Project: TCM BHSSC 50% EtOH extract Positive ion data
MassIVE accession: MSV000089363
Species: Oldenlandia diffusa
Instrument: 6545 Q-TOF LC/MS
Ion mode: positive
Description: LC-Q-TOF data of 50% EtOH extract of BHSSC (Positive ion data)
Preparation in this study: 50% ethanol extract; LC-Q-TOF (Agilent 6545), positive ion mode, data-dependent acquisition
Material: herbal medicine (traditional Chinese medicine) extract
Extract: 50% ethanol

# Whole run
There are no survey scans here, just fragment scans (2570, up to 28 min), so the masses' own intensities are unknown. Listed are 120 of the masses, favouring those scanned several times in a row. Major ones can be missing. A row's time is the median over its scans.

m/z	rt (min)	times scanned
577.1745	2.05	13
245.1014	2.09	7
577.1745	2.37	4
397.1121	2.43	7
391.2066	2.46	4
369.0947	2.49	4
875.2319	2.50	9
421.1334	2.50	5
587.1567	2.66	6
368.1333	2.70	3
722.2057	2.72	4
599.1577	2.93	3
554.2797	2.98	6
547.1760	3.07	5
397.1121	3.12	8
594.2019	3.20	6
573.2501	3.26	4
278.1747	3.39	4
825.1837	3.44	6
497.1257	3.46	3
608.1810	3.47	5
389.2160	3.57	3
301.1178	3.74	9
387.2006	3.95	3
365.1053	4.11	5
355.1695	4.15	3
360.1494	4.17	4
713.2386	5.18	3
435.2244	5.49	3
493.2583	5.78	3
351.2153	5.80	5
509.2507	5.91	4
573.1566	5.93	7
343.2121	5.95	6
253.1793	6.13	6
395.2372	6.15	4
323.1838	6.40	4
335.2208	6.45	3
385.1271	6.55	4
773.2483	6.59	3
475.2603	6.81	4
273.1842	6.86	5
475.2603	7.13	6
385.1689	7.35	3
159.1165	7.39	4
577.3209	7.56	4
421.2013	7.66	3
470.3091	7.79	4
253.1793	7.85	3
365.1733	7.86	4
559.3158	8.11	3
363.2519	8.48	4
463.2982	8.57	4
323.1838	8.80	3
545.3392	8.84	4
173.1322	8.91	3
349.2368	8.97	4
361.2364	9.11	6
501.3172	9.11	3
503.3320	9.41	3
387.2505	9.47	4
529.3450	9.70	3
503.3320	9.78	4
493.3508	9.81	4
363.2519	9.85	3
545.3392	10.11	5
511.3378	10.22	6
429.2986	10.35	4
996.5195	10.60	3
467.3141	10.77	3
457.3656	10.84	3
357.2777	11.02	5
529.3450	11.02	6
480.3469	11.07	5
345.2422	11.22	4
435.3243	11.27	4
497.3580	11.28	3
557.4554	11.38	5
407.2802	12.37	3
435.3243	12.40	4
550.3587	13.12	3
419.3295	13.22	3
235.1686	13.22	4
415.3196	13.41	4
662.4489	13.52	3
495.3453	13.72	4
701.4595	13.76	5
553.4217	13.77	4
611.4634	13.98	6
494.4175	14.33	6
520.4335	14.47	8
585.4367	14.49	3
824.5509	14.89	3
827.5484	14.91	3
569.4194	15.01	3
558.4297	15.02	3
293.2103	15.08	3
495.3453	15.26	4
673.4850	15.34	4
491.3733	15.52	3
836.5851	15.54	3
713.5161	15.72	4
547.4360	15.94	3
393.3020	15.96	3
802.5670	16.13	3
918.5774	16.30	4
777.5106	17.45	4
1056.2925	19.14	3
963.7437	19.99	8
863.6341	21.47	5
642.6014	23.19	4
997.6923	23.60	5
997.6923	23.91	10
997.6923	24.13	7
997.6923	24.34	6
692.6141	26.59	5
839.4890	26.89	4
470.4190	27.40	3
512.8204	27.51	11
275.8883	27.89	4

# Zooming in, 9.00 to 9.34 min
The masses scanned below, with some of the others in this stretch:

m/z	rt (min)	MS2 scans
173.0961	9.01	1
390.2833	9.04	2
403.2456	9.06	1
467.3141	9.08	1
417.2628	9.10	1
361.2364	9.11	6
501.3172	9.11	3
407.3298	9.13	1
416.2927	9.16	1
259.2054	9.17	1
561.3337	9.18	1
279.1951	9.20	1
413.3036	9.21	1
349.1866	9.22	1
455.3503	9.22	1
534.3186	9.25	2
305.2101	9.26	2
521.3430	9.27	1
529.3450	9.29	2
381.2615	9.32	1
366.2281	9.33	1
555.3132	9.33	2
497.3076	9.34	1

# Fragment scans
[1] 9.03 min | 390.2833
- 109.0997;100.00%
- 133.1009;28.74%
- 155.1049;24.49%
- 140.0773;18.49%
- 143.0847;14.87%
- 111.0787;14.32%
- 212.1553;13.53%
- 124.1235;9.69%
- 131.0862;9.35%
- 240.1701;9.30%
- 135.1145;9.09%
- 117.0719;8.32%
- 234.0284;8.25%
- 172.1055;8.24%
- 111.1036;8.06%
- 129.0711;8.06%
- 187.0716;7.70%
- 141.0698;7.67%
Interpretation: Low-mass fragments fit 141.0698 C11H9+, 133.1009 C10H13+, 131.0862 C10H11+. No confident formula. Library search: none.

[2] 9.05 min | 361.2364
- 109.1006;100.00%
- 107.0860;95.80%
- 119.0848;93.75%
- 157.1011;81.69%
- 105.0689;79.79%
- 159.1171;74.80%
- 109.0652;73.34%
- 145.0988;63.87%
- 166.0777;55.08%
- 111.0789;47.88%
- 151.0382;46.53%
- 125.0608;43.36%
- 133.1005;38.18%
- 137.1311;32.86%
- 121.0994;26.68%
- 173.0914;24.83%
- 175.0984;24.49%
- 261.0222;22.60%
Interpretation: Likely formula C22H32O4 ([M+H]+, ion C22H33O4+).
Peak formulas, by exact mass:
- 105.0689 = C8H9+
- 107.0860 = C8H11+
- 109.0652 = C7H9O+
- 109.1006 = C8H13+
- 111.0789 = C7H11O+
- 119.0848 = C9H11+
- 121.0994 = C9H13+
- 133.1005 = C10H13+
- 137.1311 = C10H17+
- 151.0382 = C8H7O3+
- 157.1011 = C12H13+
- 159.1171 = C12H15+
Chance of each structure for C22H32O4 [M+H]+:
- 0.16 Iloprost, CC#CCC(C)C(O)C=CC1C(O)CC2CC(=CCCCC(=O)O)CC21
- 0.84 something else

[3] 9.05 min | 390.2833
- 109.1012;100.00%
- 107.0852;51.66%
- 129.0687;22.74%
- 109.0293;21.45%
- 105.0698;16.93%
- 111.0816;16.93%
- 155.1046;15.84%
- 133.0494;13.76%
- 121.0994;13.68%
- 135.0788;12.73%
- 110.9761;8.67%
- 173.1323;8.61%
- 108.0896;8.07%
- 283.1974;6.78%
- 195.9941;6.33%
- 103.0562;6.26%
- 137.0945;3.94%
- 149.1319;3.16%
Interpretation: Low-mass fragments fit 173.1323 C13H17+, 109.1012 C8H13+, 107.0852 C8H11+, 105.0698 C8H9+. No confident formula. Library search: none.

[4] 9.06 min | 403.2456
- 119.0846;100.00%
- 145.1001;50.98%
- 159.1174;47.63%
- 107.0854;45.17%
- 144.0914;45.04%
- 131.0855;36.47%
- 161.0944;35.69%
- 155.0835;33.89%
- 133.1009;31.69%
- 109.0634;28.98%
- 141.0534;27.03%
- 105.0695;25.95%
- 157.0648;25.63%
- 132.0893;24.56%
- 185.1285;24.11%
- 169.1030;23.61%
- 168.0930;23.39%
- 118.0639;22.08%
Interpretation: Tentative composition C24H35O5+.
Peak formulas, by exact mass:
- 105.0695 = C8H9+
- 107.0854 = C8H11+
- 109.0634 = C7H9O+
- 119.0846 = C9H11+
- 131.0855 = C10H11+
- 133.1009 = C10H13+
- 141.0534 = C7H9O3+
- 145.1001 = C11H13+
- 157.0648 = C11H9O+
- 159.1174 = C12H15+
- 161.0944 = C11H13O+

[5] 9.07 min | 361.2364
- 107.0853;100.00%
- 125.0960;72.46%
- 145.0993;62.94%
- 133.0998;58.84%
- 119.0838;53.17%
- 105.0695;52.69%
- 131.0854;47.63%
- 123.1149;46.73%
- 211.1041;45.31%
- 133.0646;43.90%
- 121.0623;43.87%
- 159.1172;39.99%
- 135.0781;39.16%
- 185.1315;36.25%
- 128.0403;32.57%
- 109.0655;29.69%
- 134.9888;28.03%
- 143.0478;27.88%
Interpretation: Likely formula C22H32O4 ([M+H]+, ion C22H33O4+).
Peak formulas, by exact mass:
- 105.0695 = C8H9+
- 107.0853 = C8H11+
- 109.0655 = C7H9O+
- 119.0838 = C9H11+
- 125.0960 = C8H13O+
- 131.0854 = C10H11+
- 133.0646 = C9H9O+
- 133.0998 = C10H13+
- 143.0478 = C10H7O+
- 145.0993 = C11H13+
- 159.1172 = C12H15+
- 185.1315 = C14H17+

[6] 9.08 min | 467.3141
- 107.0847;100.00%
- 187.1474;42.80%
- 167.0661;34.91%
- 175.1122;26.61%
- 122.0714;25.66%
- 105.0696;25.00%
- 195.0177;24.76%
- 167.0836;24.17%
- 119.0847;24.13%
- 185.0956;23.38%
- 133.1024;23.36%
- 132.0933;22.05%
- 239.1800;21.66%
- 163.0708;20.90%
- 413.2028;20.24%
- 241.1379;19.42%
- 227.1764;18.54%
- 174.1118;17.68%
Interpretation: Low-mass fragments fit 105.0696 C8H9+. No confident formula. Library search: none.

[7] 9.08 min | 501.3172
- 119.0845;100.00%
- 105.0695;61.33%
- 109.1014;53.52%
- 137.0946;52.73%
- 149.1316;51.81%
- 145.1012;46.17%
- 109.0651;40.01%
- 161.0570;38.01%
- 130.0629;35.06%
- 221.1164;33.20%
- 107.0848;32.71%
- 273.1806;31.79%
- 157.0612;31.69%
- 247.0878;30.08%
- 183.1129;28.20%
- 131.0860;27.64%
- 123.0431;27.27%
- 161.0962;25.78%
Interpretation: Low-mass fragments fit 145.1012 C11H13+, 131.0860 C10H11+, 109.1014 C8H13+, 105.0695 C8H9+. No confident formula. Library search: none.

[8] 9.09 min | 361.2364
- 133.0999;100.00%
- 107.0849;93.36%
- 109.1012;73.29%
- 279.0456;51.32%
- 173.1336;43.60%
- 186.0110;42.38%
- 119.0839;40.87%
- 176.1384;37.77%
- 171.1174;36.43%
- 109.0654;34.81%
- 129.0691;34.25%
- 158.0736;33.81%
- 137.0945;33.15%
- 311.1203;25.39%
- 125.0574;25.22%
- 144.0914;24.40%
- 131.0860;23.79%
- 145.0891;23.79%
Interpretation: Likely formula C22H32O4 ([M+H]+, ion C22H33O4+). This scan alone may not settle the call.
Peak formulas, by exact mass:
- 107.0849 = C8H11+
- 109.0654 = C7H9O+
- 109.1012 = C8H13+
- 119.0839 = C9H11+
- 129.0691 = C10H9+
- 131.0860 = C10H11+
- 133.0999 = C10H13+
- 137.0945 = C9H13O+
- 171.1174 = C13H15+

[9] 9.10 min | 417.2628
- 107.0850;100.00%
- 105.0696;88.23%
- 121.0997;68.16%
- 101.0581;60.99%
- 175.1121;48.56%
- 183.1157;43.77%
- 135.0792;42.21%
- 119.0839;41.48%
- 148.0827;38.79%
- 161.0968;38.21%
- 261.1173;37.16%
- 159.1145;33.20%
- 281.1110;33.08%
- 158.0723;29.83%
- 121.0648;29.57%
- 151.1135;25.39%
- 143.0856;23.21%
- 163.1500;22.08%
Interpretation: Tentative composition C25H37O5+.
Peak formulas, by exact mass:
- 101.0581 = C5H9O2+
- 105.0696 = C8H9+
- 107.0850 = C8H11+
- 119.0839 = C9H11+
- 121.0648 = C8H9O+
- 121.0997 = C9H13+
- 135.0792 = C9H11O+
- 143.0856 = C11H11+
- 161.0968 = C11H13O+
- 175.1121 = C12H15O+
- 183.1157 = C14H15+

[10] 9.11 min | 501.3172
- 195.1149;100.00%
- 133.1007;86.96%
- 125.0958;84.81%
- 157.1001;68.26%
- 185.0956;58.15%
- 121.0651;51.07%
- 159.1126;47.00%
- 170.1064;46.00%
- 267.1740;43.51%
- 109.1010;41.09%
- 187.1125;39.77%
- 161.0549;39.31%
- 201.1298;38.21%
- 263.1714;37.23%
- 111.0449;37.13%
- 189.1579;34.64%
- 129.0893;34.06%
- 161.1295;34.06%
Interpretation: Low-mass fragments fit 133.1007 C10H13+, 111.0449 C6H7O2+, 109.1010 C8H13+. No confident formula. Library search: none.

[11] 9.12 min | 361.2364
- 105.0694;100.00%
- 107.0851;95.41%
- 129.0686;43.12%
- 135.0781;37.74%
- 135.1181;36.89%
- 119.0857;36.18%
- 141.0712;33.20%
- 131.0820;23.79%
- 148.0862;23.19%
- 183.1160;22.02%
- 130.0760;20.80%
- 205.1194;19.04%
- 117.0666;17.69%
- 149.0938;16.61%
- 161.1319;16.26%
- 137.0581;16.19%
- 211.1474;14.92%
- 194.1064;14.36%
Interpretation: Likely formula C22H32O4 ([M+H]+, ion C22H33O4+).
Peak formulas, by exact mass:
- 105.0694 = C8H9+
- 107.0851 = C8H11+
- 119.0857 = C9H11+
- 129.0686 = C10H9+
- 137.0581 = C8H9O2+
- 161.1319 = C12H17+
- 183.1160 = C14H15+
- 211.1474 = C16H19+

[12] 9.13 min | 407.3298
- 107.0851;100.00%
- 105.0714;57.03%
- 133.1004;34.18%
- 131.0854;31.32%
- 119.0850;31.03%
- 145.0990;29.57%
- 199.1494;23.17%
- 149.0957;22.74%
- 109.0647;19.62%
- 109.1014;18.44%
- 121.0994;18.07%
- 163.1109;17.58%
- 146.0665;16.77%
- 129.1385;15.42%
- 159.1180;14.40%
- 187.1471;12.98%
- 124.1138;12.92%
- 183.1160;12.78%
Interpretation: Low-mass fragments fit 131.0854 C10H11+, 129.1385 C7H17N2+, 119.0850 C9H11+, 109.1014 C8H13+, 107.0851 C8H11+. No confident formula. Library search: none.

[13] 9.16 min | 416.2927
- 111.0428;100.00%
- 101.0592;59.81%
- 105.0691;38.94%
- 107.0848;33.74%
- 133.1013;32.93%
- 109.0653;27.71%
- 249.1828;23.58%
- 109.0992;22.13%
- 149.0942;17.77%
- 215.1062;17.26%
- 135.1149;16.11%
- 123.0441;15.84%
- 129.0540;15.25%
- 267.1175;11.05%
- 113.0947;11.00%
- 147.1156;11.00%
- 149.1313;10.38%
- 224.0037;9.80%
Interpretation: Low-mass fragments fit 133.1013 C10H13+, 109.0653 C7H9O+. No confident formula. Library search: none.

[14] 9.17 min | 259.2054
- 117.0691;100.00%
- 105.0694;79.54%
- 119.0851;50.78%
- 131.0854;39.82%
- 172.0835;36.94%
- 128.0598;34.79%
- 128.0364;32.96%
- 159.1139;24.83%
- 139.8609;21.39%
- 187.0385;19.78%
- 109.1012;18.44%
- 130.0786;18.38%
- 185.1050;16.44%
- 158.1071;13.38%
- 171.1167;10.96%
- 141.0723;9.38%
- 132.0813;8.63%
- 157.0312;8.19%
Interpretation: The ion is C18H27O+.
Peak formulas, by exact mass:
- 105.0694 = C8H9+
- 109.1012 = C8H13+
- 117.0691 = C9H9+
- 119.0851 = C9H11+
- 131.0854 = C10H11+
- 171.1167 = C13H15+ (loss of C5H12O)

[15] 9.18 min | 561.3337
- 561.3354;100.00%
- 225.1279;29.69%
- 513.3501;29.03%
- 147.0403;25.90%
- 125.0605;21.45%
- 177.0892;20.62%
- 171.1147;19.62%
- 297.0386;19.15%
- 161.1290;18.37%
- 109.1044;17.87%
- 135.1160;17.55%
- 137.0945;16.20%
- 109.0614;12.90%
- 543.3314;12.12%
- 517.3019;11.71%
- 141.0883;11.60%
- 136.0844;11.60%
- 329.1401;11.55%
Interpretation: Low-mass fragments fit 125.0605 C7H9O2+. No confident formula. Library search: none.

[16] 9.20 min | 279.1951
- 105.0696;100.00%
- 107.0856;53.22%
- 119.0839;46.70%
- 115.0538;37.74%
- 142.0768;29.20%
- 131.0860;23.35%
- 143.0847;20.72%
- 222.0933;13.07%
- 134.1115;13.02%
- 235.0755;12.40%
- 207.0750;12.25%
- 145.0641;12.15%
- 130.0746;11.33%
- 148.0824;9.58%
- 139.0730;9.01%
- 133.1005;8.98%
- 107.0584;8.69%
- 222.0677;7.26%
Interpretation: Tentative composition C17H27O3+.
Peak formulas, by exact mass:
- 105.0696 = C8H9+
- 107.0856 = C8H11+
- 115.0538 = C9H7+
- 119.0839 = C9H11+
- 131.0860 = C10H11+
- 133.1005 = C10H13+
- 143.0847 = C11H11+
- 145.0641 = C10H9O+

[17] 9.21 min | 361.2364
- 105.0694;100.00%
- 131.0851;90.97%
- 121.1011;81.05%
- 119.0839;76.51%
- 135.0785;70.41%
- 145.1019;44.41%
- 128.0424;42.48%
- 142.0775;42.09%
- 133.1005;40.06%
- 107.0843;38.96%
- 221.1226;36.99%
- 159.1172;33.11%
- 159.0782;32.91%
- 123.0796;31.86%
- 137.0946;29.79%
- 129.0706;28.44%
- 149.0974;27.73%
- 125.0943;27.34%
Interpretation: Likely formula C22H32O4 ([M+H]+, ion C22H33O4+).
Peak formulas, by exact mass:
- 105.0694 = C8H9+
- 107.0843 = C8H11+
- 119.0839 = C9H11+
- 121.1011 = C9H13+
- 123.0796 = C8H11O+
- 125.0943 = C8H13O+
- 129.0706 = C10H9+
- 131.0851 = C10H11+
- 133.1005 = C10H13+
- 137.0946 = C9H13O+
- 145.1019 = C11H13+
- 159.1172 = C12H15+

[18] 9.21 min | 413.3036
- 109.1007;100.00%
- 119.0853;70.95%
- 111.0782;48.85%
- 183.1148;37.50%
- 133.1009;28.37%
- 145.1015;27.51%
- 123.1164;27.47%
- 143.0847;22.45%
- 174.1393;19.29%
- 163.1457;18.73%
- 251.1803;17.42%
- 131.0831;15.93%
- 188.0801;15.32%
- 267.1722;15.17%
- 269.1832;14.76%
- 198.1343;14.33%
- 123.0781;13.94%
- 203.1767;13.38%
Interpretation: Tentative composition C27H41O3+. Class: Steroids and steroid derivatives.
Peak formulas, by exact mass:
- 109.1007 = C8H13+
- 119.0853 = C9H11+
- 123.1164 = C9H15+
- 133.1009 = C10H13+
- 143.0847 = C11H11+
- 145.1015 = C11H13+
- 183.1148 = C14H15+
- 251.1803 = C19H23+
- 267.1722 = C19H23O+
Chance of each structure for C27H40O3 [M+H]+:
- 0.46 Calcipotriol, C=C1C(=CC=C2CCCC3(C)C2CCC3C(C)C=CC(O)C2CC2)CC(O)CC1O
- 0.04 CC(C=CC(O)C1CC1)C1CCC2C1(C)CCCC21C2CC3=C(CC(O)CC3O)C21
- 0.50 something else

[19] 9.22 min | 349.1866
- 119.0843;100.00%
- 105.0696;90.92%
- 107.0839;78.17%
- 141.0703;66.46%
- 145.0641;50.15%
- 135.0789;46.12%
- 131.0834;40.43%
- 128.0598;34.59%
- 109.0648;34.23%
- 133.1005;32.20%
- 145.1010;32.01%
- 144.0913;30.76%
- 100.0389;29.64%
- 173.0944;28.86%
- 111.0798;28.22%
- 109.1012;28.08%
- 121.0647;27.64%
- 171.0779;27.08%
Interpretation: Low-mass fragments fit 145.1010 C11H13+, 141.0703 C11H9+, 133.1005 C10H13+, 109.1012 C8H13+, 105.0696 C8H9+, 100.0389 C4H6NO2+. No confident formula. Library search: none.

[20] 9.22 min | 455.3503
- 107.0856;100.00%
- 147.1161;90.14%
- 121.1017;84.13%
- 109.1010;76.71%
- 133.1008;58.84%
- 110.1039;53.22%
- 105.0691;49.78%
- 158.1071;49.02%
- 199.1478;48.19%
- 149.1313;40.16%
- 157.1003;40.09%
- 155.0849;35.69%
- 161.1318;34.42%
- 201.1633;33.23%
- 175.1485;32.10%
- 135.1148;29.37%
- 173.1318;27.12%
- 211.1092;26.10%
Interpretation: Tentative composition C30H47O3+.
Peak formulas, by exact mass:
- 105.0691 = C8H9+
- 107.0856 = C8H11+
- 109.1010 = C8H13+
- 121.1017 = C9H13+
- 133.1008 = C10H13+
- 147.1161 = C11H15+
- 149.1313 = C11H17+
- 155.0849 = C12H11+
- 157.1003 = C12H13+
- 161.1318 = C12H17+
- 173.1318 = C13H17+
- 175.1485 = C13H19+
- 199.1478 = C15H19+
- 201.1633 = C15H21+
- 211.1092 = C15H15O+

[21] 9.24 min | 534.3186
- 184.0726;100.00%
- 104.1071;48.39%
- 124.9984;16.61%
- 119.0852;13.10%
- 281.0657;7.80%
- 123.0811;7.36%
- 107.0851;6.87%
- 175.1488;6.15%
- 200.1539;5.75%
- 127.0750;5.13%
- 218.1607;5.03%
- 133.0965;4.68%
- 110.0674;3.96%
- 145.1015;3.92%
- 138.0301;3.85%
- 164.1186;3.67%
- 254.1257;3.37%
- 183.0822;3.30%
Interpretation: Likely formula C26H48NO8P ([M+H]+, ion C26H49NO8P+).
Peak formulas, by exact mass:
- 104.1071 = C5H14NO+
- 107.0851 = C8H11+
- 119.0852 = C9H11+
- 123.0811 = C8H11O+
- 124.9984 = C2H6O4P+
- 127.0750 = C7H11O2+
- 175.1488 = C13H19+
- 184.0726 = C5H15NO4P+

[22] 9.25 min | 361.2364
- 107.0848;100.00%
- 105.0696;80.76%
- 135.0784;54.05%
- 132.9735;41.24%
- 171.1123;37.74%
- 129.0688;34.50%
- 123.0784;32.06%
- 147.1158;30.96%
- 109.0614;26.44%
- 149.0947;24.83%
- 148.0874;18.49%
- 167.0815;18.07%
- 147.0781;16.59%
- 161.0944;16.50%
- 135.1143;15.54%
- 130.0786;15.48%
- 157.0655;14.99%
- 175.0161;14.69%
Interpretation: Likely formula C22H32O4 ([M+H]+, ion C22H33O4+).
Peak formulas, by exact mass:
- 105.0696 = C8H9+
- 107.0848 = C8H11+
- 129.0688 = C10H9+
- 147.1158 = C11H15+
- 149.0947 = C10H13O+
- 157.0655 = C11H9O+
- 161.0944 = C11H13O+

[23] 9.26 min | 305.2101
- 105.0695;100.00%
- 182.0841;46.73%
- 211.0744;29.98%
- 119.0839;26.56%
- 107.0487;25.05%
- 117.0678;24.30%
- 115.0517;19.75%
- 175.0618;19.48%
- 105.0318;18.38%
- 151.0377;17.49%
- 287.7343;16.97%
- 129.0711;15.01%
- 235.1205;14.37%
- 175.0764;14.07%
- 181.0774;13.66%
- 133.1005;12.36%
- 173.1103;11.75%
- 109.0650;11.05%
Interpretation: The ion is C19H29O3+.

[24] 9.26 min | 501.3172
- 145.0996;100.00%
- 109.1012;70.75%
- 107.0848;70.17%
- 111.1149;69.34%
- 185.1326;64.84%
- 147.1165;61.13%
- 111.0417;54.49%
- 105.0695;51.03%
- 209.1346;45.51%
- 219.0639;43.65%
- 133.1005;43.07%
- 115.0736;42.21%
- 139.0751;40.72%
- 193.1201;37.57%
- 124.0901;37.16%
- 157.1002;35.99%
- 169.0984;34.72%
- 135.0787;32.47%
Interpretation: Low-mass fragments fit 147.1165 C11H15+, 133.1005 C10H13+, 109.1012 C8H13+, 105.0695 C8H9+. No confident formula. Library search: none.

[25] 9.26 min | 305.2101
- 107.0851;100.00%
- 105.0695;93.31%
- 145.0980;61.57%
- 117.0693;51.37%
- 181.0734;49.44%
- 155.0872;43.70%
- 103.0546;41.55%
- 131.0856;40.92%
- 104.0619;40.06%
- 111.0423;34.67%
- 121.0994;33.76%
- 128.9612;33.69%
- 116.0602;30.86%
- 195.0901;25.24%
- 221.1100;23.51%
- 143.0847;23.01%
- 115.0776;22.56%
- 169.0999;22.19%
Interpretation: The ion is C19H29O3+.
Peak formulas, by exact mass:
- 103.0546 = C8H7+
- 105.0695 = C8H9+
- 107.0851 = C8H11+
- 111.0423 = C6H7O2+
- 117.0693 = C9H9+
- 121.0994 = C9H13+
- 131.0856 = C10H11+
- 143.0847 = C11H11+
Chance of each structure for C19H28O3 [M+H]+:
- 0.23 6beta-hydroxytestosterone, CC12CCC(=O)C=C1C(O)CC1C2CCC2(C)C(O)CCC12
- 0.05 CC1C=CC2=CCCCCC2C1CCC1CC(O)CC(=O)O1
- 0.05 CC12CCC(=O)C=C1CC(O)C1C2CCC2(C)C(O)CCC12
- 0.67 something else

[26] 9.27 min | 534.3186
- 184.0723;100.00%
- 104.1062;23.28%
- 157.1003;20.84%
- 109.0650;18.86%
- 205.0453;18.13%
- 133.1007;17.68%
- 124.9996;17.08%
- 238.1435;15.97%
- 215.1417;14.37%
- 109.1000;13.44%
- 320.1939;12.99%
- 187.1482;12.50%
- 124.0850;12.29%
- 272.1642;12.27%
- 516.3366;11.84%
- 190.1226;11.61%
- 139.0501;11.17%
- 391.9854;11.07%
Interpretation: A weak lead: PC 18:2, C26H48NO8P, [M+H]+.
Peak formulas, by exact mass:
- 104.1062 = C5H14NO+
- 109.0650 = C7H9O+
- 109.1000 = C8H13+
- 124.9996 = C2H6O4P+
- 133.1007 = C10H13+
- 139.0501 = C4H12O3P+
- 157.1003 = C12H13+
- 184.0723 = C5H15NO4P+
- 187.1482 = C14H19+
- 190.1226 = C12H16NO+
- 205.0453 = C4H14O7P+
- 215.1417 = C15H19O+
- 238.1435 = C13H20NO3+
- 272.1642 = C17H22NO2+

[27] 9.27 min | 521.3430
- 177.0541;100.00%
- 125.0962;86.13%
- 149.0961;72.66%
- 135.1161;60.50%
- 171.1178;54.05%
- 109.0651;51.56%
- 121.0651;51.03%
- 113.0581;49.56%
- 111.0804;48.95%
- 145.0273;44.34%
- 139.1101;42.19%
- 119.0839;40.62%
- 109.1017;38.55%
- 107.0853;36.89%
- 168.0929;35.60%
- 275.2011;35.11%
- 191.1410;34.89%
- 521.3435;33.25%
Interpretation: Low-mass fragments fit 135.1161 C10H15+, 109.1017 C8H13+, 107.0853 C8H11+. No confident formula. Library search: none.

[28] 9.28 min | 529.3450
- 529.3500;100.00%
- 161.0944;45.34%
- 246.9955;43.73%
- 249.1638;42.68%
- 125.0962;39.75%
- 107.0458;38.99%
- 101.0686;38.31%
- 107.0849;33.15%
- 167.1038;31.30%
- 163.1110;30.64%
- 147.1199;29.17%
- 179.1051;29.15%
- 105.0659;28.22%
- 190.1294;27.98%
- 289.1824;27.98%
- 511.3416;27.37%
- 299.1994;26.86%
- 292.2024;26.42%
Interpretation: No confident formula. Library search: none.

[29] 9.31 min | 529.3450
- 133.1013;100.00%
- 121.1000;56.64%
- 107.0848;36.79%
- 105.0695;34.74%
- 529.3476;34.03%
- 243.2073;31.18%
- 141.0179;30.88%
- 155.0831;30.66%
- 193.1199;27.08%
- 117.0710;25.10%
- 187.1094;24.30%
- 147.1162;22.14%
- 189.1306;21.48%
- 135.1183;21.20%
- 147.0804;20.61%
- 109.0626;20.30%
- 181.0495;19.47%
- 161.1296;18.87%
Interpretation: Low-mass fragments fit 147.1162 C11H15+, 133.1013 C10H13+, 105.0695 C8H9+. No confident formula. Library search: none.

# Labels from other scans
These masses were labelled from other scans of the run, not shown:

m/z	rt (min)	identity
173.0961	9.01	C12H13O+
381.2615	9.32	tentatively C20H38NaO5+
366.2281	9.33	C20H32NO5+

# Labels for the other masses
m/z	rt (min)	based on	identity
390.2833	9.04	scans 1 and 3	no label
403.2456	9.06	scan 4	tentatively C24H35O5+
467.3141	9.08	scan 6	no label
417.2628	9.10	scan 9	tentatively C25H37O5+
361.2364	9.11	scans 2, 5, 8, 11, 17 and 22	probably C22H32O4 [M+H]+
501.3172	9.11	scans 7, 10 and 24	no label
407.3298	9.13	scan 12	no label
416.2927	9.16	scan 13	no label
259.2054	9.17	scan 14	C18H27O+
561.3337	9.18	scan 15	no label
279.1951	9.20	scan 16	tentatively C17H27O3+
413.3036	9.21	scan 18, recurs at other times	tentatively C27H41O3+ (perhaps background, or a peak's tail)
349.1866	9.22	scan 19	no label
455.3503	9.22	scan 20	tentatively C30H47O3+
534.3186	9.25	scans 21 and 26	tentatively PC 18:2, C26H48NO8P [M+H]+
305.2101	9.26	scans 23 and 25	probably C19H29O3+
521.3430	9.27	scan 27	no label
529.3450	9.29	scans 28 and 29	no label
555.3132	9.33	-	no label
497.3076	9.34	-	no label